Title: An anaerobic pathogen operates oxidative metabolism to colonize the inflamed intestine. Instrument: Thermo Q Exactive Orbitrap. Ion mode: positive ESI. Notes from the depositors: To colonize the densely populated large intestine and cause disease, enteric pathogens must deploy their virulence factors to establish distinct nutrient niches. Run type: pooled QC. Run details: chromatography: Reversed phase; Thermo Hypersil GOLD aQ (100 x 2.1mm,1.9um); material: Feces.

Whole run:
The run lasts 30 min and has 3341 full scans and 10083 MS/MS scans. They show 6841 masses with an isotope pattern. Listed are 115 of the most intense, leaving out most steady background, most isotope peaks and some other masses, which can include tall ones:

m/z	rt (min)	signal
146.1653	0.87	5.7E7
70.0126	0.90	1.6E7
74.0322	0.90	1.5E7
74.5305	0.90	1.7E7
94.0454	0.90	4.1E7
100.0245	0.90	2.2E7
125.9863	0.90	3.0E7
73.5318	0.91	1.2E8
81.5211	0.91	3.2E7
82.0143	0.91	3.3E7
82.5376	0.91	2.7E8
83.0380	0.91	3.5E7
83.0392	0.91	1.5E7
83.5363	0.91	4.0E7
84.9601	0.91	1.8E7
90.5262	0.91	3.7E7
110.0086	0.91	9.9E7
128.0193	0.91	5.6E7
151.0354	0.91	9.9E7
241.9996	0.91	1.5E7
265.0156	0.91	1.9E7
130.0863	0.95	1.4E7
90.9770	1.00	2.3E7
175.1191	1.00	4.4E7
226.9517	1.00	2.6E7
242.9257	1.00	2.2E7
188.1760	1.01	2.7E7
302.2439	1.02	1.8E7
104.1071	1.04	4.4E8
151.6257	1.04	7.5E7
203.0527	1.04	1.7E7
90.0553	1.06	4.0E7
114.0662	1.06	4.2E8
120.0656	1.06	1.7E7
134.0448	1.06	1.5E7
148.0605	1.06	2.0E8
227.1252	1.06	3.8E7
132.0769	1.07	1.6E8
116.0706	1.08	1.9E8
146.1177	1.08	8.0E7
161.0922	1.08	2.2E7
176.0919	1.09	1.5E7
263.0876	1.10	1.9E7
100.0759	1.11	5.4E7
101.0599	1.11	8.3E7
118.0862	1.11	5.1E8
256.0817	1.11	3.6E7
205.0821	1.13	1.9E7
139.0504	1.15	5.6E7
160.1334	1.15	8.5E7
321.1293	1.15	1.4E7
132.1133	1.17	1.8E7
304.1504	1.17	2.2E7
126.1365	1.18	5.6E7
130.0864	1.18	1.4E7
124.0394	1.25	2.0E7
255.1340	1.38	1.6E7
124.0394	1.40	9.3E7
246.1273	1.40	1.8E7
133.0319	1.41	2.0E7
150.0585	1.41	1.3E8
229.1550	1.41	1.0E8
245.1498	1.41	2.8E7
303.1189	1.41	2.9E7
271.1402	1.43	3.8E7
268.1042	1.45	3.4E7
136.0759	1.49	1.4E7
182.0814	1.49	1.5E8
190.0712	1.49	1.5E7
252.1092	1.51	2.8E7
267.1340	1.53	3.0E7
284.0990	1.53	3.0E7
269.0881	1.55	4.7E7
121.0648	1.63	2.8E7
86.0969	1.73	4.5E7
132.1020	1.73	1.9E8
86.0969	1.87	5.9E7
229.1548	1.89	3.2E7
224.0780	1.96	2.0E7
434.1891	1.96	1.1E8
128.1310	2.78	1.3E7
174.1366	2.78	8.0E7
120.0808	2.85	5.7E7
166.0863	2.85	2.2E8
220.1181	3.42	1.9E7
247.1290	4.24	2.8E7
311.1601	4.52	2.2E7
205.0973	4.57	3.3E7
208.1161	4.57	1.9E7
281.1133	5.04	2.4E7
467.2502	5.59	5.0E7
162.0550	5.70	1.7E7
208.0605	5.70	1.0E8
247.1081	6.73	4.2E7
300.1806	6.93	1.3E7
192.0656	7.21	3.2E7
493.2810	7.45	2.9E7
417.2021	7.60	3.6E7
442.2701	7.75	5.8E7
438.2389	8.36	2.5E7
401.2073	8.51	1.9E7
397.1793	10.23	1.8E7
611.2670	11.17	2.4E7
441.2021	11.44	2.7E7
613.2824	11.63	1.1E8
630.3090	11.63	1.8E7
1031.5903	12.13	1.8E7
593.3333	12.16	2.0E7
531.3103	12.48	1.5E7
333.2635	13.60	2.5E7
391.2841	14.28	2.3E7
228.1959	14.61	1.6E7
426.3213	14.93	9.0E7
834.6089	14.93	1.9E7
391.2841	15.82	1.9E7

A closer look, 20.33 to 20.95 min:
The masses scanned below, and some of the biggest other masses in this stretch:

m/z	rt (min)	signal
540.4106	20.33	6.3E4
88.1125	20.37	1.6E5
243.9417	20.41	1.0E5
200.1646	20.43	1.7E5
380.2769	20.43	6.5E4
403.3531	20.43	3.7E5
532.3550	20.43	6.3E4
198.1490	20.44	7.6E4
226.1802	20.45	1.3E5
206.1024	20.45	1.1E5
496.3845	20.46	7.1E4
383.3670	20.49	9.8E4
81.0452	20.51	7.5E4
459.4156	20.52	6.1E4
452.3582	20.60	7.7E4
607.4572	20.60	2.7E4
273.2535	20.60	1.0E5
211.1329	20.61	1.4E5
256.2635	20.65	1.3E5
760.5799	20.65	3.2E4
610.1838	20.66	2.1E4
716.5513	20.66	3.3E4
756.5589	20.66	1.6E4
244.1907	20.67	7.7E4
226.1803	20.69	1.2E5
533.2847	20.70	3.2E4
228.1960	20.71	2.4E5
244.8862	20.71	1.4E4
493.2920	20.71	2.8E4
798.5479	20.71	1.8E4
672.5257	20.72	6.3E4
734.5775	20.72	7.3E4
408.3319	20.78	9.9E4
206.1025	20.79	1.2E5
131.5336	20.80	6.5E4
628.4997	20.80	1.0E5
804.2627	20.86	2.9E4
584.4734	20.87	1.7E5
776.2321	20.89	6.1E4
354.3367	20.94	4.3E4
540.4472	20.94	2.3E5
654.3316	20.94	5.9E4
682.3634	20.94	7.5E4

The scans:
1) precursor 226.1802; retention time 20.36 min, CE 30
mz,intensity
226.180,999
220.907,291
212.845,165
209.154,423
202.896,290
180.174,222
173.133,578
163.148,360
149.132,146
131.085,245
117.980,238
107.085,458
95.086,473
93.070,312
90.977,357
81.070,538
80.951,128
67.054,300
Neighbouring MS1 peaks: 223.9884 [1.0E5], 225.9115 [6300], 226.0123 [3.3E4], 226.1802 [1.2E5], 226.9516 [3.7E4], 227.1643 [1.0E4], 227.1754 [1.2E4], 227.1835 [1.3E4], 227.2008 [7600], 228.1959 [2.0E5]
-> The ion is C13H24NO2+.
Assigned peaks: 226.180 = precursor | 209.154 = C13H21O2+ (loss of NH3) | 180.174 = C12H22N+ (loss of CH2O2) | 173.133 = C13H17+ (loss of 2 H2O + NH3) | 163.148 = C12H19+ (loss of CH5NO2) | 149.132 = C11H17+ (loss of C2H7NO2) | 131.085 = C10H11+ | 107.085 = C8H11+ (loss of C5H13NO2) | 95.086 = C7H11+ (loss of C6H13NO2) | 93.070 = C7H9+ (loss of C6H15NO2) | 81.070 = C6H9+ (loss of C7H15NO2) | 67.054 = C5H7+ (loss of C8H17NO2)

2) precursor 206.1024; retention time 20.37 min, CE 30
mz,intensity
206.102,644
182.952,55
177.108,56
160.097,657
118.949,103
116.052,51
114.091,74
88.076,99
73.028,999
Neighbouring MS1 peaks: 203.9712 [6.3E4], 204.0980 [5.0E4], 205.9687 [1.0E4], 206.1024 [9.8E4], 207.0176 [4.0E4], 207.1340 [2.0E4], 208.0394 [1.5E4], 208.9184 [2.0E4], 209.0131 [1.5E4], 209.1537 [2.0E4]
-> Likely formula C8H15NO5 ([M+H]+, ion C8H16NO5+). Likely class: Carboxylic acids and derivatives.
Ranked candidates for C8H15NO5 [M+H]+: 0.12 O=COCCN(CCO)CCOC=O (in silico) | 0.88 something else
Assigned peaks: 206.102 = precursor | 160.097 = C7H14NO3+ (loss of CH2O2) | 114.091 = C6H12NO+ (loss of C2H4O4) | 88.076 = C4H10NO+ (loss of C4H6O4) | 73.028 = C3H5O2+ (loss of C5H11NO3)

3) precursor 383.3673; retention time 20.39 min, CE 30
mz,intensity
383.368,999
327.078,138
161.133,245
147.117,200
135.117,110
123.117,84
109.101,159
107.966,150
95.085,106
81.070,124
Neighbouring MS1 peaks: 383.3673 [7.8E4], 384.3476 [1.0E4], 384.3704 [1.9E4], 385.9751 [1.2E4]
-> Tentative composition C28H47+.
Assigned peaks: 383.368 = precursor | 161.133 = C12H17+ | 147.117 = C11H15+ | 135.117 = C10H15+ | 123.117 = C9H15+ | 109.101 = C8H13+ | 95.085 = C7H11+ | 81.070 = C6H9+

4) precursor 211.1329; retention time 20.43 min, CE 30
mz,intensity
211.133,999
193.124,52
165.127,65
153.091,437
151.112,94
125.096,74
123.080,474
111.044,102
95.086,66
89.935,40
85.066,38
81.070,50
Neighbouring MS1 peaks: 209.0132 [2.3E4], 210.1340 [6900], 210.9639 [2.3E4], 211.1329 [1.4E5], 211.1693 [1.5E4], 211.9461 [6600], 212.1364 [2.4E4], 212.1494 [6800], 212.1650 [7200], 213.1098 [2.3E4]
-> The ion is C12H19O3+.
Assigned peaks: 211.133 = precursor | 165.127 = C11H17O+ (loss of CH2O2) | 153.091 = C9H13O2+ (loss of C3H6O) | 151.112 = C10H15O+ (loss of C2H4O2) | 125.096 = C8H13O+ (loss of C4H6O2) | 123.080 = C8H11O+ (loss of C4H8O2) | 111.044 = C6H7O2+ (loss of C6H12O) | 95.086 = C7H11+ (loss of C5H8O3) | 85.066 = C5H9O+ (loss of C7H10O2) | 81.070 = C6H9+ (loss of C6H10O3)

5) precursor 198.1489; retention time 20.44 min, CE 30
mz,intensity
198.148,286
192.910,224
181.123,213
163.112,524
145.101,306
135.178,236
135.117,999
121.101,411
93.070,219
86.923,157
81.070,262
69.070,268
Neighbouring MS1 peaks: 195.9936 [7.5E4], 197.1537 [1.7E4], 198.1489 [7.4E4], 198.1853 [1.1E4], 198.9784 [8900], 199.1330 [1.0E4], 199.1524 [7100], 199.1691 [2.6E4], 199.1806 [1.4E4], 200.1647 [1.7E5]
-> The ion is C11H20NO2+. Likely class: Lactones.
Assigned peaks: 198.148 = precursor | 181.123 = C11H17O2+ (loss of NH3) | 163.112 = C11H15O+ (loss of H2O + NH3) | 145.101 = C11H13+ (loss of 2 H2O + NH3) | 135.117 = C10H15+ (loss of CH5NO2) | 121.101 = C9H13+ (loss of C2H7NO2) | 93.070 = C7H9+ (loss of C4H11NO2) | 81.070 = C6H9+ (loss of C5H11NO2) | 69.070 = C5H9+ (loss of C6H11NO2)

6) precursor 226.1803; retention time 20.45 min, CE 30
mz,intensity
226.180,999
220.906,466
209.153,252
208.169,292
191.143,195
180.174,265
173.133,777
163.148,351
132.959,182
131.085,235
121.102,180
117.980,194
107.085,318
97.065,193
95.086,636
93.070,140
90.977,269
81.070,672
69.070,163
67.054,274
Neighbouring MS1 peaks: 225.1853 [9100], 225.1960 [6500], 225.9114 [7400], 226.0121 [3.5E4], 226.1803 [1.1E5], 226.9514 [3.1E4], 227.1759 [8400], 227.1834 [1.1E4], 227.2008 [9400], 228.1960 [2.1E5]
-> The ion is C13H24NO2+.
Assigned peaks: 226.180 = precursor | 209.153 = C13H21O2+ (loss of NH3) | 208.169 = C13H22NO+ (loss of H2O) | 191.143 = C13H19O+ (loss of H2O + NH3) | 180.174 = C12H22N+ (loss of CH2O2) | 173.133 = C13H17+ (loss of 2 H2O + NH3) | 163.148 = C12H19+ (loss of CH5NO2) | 131.085 = C10H11+ | 121.102 = C9H13+ (loss of C4H11NO2) | 107.085 = C8H11+ (loss of C5H13NO2) | 97.065 = C6H9O+ (loss of C7H15NO) | 95.086 = C7H11+ (loss of C6H13NO2) | 93.070 = C7H9+ (loss of C6H15NO2) | 81.070 = C6H9+ (loss of C7H15NO2) | 69.070 = C5H9+ (loss of C8H15NO2) | 67.054 = C5H7+ (loss of C8H17NO2)

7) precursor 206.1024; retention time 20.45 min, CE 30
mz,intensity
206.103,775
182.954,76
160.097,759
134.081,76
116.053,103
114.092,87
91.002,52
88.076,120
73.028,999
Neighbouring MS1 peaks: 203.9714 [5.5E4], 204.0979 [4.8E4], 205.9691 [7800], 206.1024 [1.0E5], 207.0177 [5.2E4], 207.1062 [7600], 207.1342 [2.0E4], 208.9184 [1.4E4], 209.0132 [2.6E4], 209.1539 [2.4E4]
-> Likely formula C8H15NO5 ([M+H]+, ion C8H16NO5+).
Ranked candidates for C8H15NO5 [M+H]+: 0.12 O=COCCN(CCO)CCOC=O (in silico) | 0.88 something else
Assigned peaks: 206.103 = precursor | 160.097 = C7H14NO3+ (loss of CH2O2) | 134.081 = C5H12NO3+ (loss of C3H4O2) | 114.092 = C6H12NO+ (loss of C2H4O4) | 91.002 = C2H3O4+ (loss of C6H13NO) | 88.076 = C4H10NO+ (loss of C4H6O4) | 73.028 = C3H5O2+ (loss of C5H11NO3)

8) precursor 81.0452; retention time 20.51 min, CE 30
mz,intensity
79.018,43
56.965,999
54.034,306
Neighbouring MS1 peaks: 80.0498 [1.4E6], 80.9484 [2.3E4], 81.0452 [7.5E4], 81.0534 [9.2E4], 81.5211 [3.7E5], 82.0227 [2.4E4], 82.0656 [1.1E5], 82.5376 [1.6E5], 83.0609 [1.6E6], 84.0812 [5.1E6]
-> Mass differences fit HCN to 54.034. Small ions: 54.034 C3H4N+. No formula scored well. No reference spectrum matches. The spectrum may be mixed.

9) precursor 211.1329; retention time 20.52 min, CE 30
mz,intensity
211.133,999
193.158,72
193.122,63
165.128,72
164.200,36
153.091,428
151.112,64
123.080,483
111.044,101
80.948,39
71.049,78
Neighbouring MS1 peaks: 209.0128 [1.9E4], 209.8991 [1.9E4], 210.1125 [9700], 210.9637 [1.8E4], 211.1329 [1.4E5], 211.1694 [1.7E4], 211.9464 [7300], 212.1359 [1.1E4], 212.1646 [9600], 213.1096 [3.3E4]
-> The ion is C12H19O3+.
Assigned peaks: 211.133 = precursor | 193.122 = C12H17O2+ (loss of H2O) | 165.128 = C11H17O+ (loss of CH2O2) | 153.091 = C9H13O2+ (loss of C3H6O) | 151.112 = C10H15O+ (loss of C2H4O2) | 123.080 = C8H11O+ (loss of C4H8O2) | 111.044 = C6H7O2+ (loss of C6H12O) | 71.049 = C4H7O+ (loss of C8H12O2)

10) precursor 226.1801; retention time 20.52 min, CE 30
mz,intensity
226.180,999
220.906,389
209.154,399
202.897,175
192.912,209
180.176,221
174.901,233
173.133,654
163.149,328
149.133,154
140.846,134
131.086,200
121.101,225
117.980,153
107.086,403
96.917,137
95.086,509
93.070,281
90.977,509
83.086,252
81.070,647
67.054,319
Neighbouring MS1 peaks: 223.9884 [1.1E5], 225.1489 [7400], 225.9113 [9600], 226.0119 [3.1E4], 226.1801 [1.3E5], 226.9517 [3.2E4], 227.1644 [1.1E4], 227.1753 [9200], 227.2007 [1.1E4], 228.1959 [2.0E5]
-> The ion is C13H24NO2+.
Assigned peaks: 226.180 = precursor | 209.154 = C13H21O2+ (loss of NH3) | 173.133 = C13H17+ (loss of 2 H2O + NH3) | 163.149 = C12H19+ (loss of CH5NO2) | 149.133 = C11H17+ (loss of C2H7NO2) | 131.086 = C10H11+ | 121.101 = C9H13+ (loss of C4H11NO2) | 107.086 = C8H11+ (loss of C5H13NO2) | 95.086 = C7H11+ (loss of C6H13NO2) | 93.070 = C7H9+ (loss of C6H15NO2) | 83.086 = C6H11+ (loss of C7H13NO2) | 81.070 = C6H9+ (loss of C7H15NO2) | 67.054 = C5H7+ (loss of C8H17NO2)

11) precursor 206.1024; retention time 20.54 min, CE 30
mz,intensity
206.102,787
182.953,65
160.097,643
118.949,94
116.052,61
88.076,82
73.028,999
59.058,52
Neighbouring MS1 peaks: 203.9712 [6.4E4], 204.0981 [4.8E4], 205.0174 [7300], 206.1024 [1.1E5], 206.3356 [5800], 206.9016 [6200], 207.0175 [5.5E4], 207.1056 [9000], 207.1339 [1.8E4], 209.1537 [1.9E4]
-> Likely formula C8H15NO5 ([M+H]+, ion C8H16NO5+).
Ranked candidates for C8H15NO5 [M+H]+: 0.12 O=COCCN(CCO)CCOC=O (in silico) | 0.88 something else
Assigned peaks: 206.102 = precursor | 160.097 = C7H14NO3+ (loss of CH2O2) | 88.076 = C4H10NO+ (loss of C4H6O4) | 73.028 = C3H5O2+ (loss of C5H11NO3)

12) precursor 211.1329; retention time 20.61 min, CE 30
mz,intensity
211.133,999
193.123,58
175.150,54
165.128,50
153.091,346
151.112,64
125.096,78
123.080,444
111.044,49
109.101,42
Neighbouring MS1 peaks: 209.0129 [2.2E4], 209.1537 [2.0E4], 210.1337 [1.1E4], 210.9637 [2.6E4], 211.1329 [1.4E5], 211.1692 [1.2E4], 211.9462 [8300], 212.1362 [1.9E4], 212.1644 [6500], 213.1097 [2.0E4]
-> The ion is C12H19O3+.
Assigned peaks: 211.133 = precursor | 193.123 = C12H17O2+ (loss of H2O) | 165.128 = C11H17O+ (loss of CH2O2) | 153.091 = C9H13O2+ (loss of C3H6O) | 151.112 = C10H15O+ (loss of C2H4O2) | 125.096 = C8H13O+ (loss of C4H6O2) | 123.080 = C8H11O+ (loss of C4H8O2) | 111.044 = C6H7O2+ (loss of C6H12O) | 109.101 = C8H13+ (loss of C4H6O3)

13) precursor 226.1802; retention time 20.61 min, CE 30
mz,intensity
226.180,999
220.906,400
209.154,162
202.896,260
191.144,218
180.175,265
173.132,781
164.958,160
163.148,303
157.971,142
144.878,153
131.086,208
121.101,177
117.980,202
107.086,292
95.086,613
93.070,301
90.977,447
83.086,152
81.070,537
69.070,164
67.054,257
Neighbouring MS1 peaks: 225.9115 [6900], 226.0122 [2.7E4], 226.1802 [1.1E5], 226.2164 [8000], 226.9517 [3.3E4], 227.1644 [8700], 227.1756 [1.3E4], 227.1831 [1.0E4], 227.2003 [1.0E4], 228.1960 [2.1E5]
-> The ion is C13H24NO2+.
Assigned peaks: 226.180 = precursor | 209.154 = C13H21O2+ (loss of NH3) | 191.144 = C13H19O+ (loss of H2O + NH3) | 180.175 = C12H22N+ (loss of CH2O2) | 173.132 = C13H17+ (loss of 2 H2O + NH3) | 163.148 = C12H19+ (loss of CH5NO2) | 131.086 = C10H11+ | 121.101 = C9H13+ (loss of C4H11NO2) | 107.086 = C8H11+ (loss of C5H13NO2) | 95.086 = C7H11+ (loss of C6H13NO2) | 93.070 = C7H9+ (loss of C6H15NO2) | 83.086 = C6H11+ (loss of C7H13NO2) | 81.070 = C6H9+ (loss of C7H15NO2) | 69.070 = C5H9+ (loss of C8H15NO2) | 67.054 = C5H7+ (loss of C8H17NO2)

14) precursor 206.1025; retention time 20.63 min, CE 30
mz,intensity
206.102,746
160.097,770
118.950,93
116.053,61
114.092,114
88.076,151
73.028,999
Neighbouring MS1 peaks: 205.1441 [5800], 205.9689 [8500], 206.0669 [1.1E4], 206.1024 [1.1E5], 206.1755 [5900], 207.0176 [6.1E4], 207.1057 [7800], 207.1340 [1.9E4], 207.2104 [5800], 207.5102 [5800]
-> Likely formula C8H15NO5 ([M+H]+, ion C8H16NO5+). Likely class: Carboxylic acids and derivatives.
Ranked candidates for C8H15NO5 [M+H]+: 0.12 O=COCCN(CCO)CCOC=O (in silico) | 0.88 something else
Assigned peaks: 206.102 = precursor | 160.097 = C7H14NO3+ (loss of CH2O2) | 114.092 = C6H12NO+ (loss of C2H4O4) | 88.076 = C4H10NO+ (loss of C4H6O4) | 73.028 = C3H5O2+ (loss of C5H11NO3)

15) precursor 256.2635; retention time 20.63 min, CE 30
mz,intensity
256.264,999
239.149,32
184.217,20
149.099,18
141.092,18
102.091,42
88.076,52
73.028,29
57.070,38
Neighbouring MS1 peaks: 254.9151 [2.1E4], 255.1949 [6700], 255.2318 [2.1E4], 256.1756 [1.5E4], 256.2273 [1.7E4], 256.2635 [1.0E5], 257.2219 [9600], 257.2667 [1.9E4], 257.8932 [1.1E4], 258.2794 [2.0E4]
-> The ion is C16H34NO+.
Ranked candidates for C16H33NO [M+H]+: 0.37 4-Dodecylmorpholine, CCCCCCCCCCCCN1CCOCC1 | 0.14 Palmitamide, CCCCCCCCCCCCCCCC(N)=O | 0.49 something else
Assigned peaks: 256.264 = precursor | 102.091 = C5H12NO+ (loss of C11H22) | 88.076 = C4H10NO+ (loss of C12H24) | 57.070 = C4H9+ (loss of C12H25NO)

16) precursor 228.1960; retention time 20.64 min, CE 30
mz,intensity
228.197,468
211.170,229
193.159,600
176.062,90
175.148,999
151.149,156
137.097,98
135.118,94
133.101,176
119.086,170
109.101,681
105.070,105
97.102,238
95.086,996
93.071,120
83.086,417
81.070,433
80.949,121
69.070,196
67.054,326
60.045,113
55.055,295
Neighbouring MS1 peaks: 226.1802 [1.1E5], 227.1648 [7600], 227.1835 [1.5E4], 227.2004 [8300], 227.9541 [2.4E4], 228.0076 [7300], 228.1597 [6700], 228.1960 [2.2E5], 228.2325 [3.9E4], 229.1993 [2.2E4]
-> The ion is C13H26NO2+.
Assigned peaks: 228.197 = precursor | 211.170 = C13H23O2+ (loss of NH3) | 193.159 = C13H21O+ (loss of H2O + NH3) | 175.148 = C13H19+ (loss of 2 H2O + NH3) | 151.149 = C11H19+ (loss of C2H7NO2) | 135.118 = C10H15+ | 133.101 = C10H13+ | 119.086 = C9H11+ | 109.101 = C8H13+ (loss of C5H13NO2) | 105.070 = C8H9+ | 97.102 = C7H13+ (loss of C6H13NO2) | 95.086 = C7H11+ (loss of C6H15NO2) | 93.071 = C7H9+ | 83.086 = C6H11+ (loss of C7H15NO2) | 81.070 = C6H9+ (loss of C7H17NO2) | 69.070 = C5H9+ (loss of C8H17NO2) | 67.054 = C5H7+ (loss of C8H19NO2) | 60.045 = C2H6NO+ (loss of C11H20O) | 55.055 = C4H7+ (loss of C9H19NO2)

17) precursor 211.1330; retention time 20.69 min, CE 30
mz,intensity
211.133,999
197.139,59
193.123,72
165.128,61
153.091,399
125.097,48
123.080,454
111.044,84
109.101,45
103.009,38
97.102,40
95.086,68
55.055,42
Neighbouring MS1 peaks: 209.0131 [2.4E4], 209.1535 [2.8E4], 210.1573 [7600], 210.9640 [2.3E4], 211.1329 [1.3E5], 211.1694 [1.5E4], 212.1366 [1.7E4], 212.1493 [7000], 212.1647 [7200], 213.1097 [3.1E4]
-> The ion is C12H19O3+.
Assigned peaks: 211.133 = precursor | 193.123 = C12H17O2+ (loss of H2O) | 165.128 = C11H17O+ (loss of CH2O2) | 153.091 = C9H13O2+ (loss of C3H6O) | 125.097 = C8H13O+ (loss of C4H6O2) | 123.080 = C8H11O+ (loss of C4H8O2) | 111.044 = C6H7O2+ (loss of C6H12O) | 109.101 = C8H13+ (loss of C4H6O3) | 97.102 = C7H13+ (loss of C5H6O3) | 95.086 = C7H11+ (loss of C5H8O3) | 55.055 = C4H7+ (loss of C8H12O3)

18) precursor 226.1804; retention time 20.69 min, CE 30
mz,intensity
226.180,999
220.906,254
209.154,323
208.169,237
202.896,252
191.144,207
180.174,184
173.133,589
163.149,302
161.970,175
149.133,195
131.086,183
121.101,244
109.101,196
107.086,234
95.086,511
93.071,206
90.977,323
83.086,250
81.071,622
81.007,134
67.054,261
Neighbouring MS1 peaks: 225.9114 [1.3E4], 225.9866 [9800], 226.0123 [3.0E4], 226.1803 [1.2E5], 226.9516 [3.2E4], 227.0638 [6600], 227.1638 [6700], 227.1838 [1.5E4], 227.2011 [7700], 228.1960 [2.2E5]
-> The ion is C13H24NO2+.
Assigned peaks: 226.180 = precursor | 209.154 = C13H21O2+ (loss of NH3) | 208.169 = C13H22NO+ (loss of H2O) | 191.144 = C13H19O+ (loss of H2O + NH3) | 173.133 = C13H17+ (loss of 2 H2O + NH3) | 163.149 = C12H19+ (loss of CH5NO2) | 149.133 = C11H17+ (loss of C2H7NO2) | 131.086 = C10H11+ | 121.101 = C9H13+ (loss of C4H11NO2) | 109.101 = C8H13+ (loss of C5H11NO2) | 107.086 = C8H11+ (loss of C5H13NO2) | 95.086 = C7H11+ (loss of C6H13NO2) | 93.071 = C7H9+ (loss of C6H15NO2) | 83.086 = C6H11+ (loss of C7H13NO2) | 81.071 = C6H9+ (loss of C7H15NO2) | 67.054 = C5H7+ (loss of C8H17NO2)

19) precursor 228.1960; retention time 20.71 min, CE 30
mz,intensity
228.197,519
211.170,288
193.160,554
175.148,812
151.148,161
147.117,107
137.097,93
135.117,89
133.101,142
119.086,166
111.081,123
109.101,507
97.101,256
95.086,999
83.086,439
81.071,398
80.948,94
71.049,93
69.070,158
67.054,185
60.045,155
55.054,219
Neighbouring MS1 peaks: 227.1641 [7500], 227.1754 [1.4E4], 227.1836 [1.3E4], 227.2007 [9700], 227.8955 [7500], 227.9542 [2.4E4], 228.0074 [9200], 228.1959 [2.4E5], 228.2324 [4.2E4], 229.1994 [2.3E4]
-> The ion is C13H26NO2+.
Assigned peaks: 228.197 = precursor | 211.170 = C13H23O2+ (loss of NH3) | 193.160 = C13H21O+ (loss of H2O + NH3) | 175.148 = C13H19+ (loss of 2 H2O + NH3) | 151.148 = C11H19+ (loss of C2H7NO2) | 147.117 = C11H15+ | 135.117 = C10H15+ | 133.101 = C10H13+ | 119.086 = C9H11+ | 111.081 = C7H11O+ (loss of C6H15NO) | 109.101 = C8H13+ (loss of C5H13NO2) | 97.101 = C7H13+ (loss of C6H13NO2) | 95.086 = C7H11+ (loss of C6H15NO2) | 83.086 = C6H11+ (loss of C7H15NO2) | 81.071 = C6H9+ (loss of C7H17NO2) | 71.049 = C4H7O+ (loss of C9H19NO) | 69.070 = C5H9+ (loss of C8H17NO2) | 67.054 = C5H7+ (loss of C8H19NO2) | 60.045 = C2H6NO+ (loss of C11H20O) | 55.054 = C4H7+ (loss of C9H19NO2)

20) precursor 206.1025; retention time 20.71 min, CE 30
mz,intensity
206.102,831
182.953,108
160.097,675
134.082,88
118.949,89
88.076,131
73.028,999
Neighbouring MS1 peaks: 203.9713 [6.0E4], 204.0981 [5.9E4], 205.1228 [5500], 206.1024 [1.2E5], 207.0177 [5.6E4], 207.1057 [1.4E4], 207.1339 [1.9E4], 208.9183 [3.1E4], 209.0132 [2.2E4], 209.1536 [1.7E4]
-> Likely formula C8H15NO5 ([M+H]+, ion C8H16NO5+).
Ranked candidates for C8H15NO5 [M+H]+: 0.12 O=COCCN(CCO)CCOC=O (in silico) | 0.88 something else
Assigned peaks: 206.102 = precursor | 160.097 = C7H14NO3+ (loss of CH2O2) | 134.082 = C5H12NO3+ (loss of C3H4O2) | 88.076 = C4H10NO+ (loss of C4H6O4) | 73.028 = C3H5O2+ (loss of C5H11NO3)

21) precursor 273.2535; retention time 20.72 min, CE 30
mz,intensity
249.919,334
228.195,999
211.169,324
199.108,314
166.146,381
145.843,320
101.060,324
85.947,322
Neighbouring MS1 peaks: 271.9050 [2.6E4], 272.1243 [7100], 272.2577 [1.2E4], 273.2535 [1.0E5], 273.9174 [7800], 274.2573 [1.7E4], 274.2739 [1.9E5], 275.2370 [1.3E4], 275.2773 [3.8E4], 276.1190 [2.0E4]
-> Tentative composition C15H33N2O2+. A better scan would help confirm this.

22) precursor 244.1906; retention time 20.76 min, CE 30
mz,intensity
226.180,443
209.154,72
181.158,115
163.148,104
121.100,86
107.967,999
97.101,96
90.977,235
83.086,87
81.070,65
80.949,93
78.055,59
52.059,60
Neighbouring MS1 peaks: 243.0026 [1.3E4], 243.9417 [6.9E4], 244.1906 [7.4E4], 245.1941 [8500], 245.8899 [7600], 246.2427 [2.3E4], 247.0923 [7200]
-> Likely formula C13H25NO3 ([M+H]+, ion C13H26NO3+). Some main peaks are unassigned, so the spectrum may be mixed.

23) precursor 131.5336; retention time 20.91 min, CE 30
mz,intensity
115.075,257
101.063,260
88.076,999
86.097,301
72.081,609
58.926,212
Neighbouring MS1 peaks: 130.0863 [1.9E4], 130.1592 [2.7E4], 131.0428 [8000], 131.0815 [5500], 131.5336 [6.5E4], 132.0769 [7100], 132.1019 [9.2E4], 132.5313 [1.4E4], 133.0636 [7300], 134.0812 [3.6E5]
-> No formula scored well. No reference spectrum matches. The spectrum may be mixed.

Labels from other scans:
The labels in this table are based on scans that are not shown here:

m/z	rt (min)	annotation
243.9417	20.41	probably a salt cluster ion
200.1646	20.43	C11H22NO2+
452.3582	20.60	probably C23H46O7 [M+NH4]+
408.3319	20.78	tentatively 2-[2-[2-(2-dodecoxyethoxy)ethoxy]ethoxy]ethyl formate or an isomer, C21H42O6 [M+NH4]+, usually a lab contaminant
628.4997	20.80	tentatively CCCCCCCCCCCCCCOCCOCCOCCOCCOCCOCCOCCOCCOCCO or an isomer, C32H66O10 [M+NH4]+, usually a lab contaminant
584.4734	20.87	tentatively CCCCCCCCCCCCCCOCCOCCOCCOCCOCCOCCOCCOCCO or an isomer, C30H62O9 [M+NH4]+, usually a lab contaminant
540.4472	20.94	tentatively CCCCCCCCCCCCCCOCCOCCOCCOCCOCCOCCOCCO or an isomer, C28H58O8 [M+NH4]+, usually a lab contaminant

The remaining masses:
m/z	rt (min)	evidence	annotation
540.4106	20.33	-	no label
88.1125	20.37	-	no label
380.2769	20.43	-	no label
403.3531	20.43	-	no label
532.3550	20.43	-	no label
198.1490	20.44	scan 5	C11H20NO2+
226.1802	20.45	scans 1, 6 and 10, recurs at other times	C13H24NO2+ (perhaps background, or a peak's tail)
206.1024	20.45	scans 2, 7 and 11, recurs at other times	probably C8H15NO5 [M+H]+ (perhaps background, or a peak's tail)
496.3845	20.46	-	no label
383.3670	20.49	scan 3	tentatively C28H47+
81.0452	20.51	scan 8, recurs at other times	no label (perhaps background, or a peak's tail)
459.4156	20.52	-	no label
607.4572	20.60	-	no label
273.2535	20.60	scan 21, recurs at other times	tentatively C15H33N2O2+ (perhaps background, or a peak's tail)
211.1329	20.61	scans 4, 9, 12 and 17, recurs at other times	C12H19O3+ (perhaps background, or a peak's tail)
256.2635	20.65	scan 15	C16H34NO+
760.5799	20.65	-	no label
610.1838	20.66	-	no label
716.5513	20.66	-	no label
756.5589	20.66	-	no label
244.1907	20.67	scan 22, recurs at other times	probably C13H25NO3 [M+H]+ (the spectrum may be mixed) (perhaps background, or a peak's tail)
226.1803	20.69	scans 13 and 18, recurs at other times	C13H24NO2+ (perhaps background, or a peak's tail)
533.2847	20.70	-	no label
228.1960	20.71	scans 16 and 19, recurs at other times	C13H26NO2+ (perhaps background, or a peak's tail)
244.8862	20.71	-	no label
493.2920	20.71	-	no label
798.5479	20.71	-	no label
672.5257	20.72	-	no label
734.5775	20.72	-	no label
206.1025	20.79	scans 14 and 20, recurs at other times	probably C8H15NO5 [M+H]+ (perhaps background, or a peak's tail)
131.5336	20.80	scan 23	no label
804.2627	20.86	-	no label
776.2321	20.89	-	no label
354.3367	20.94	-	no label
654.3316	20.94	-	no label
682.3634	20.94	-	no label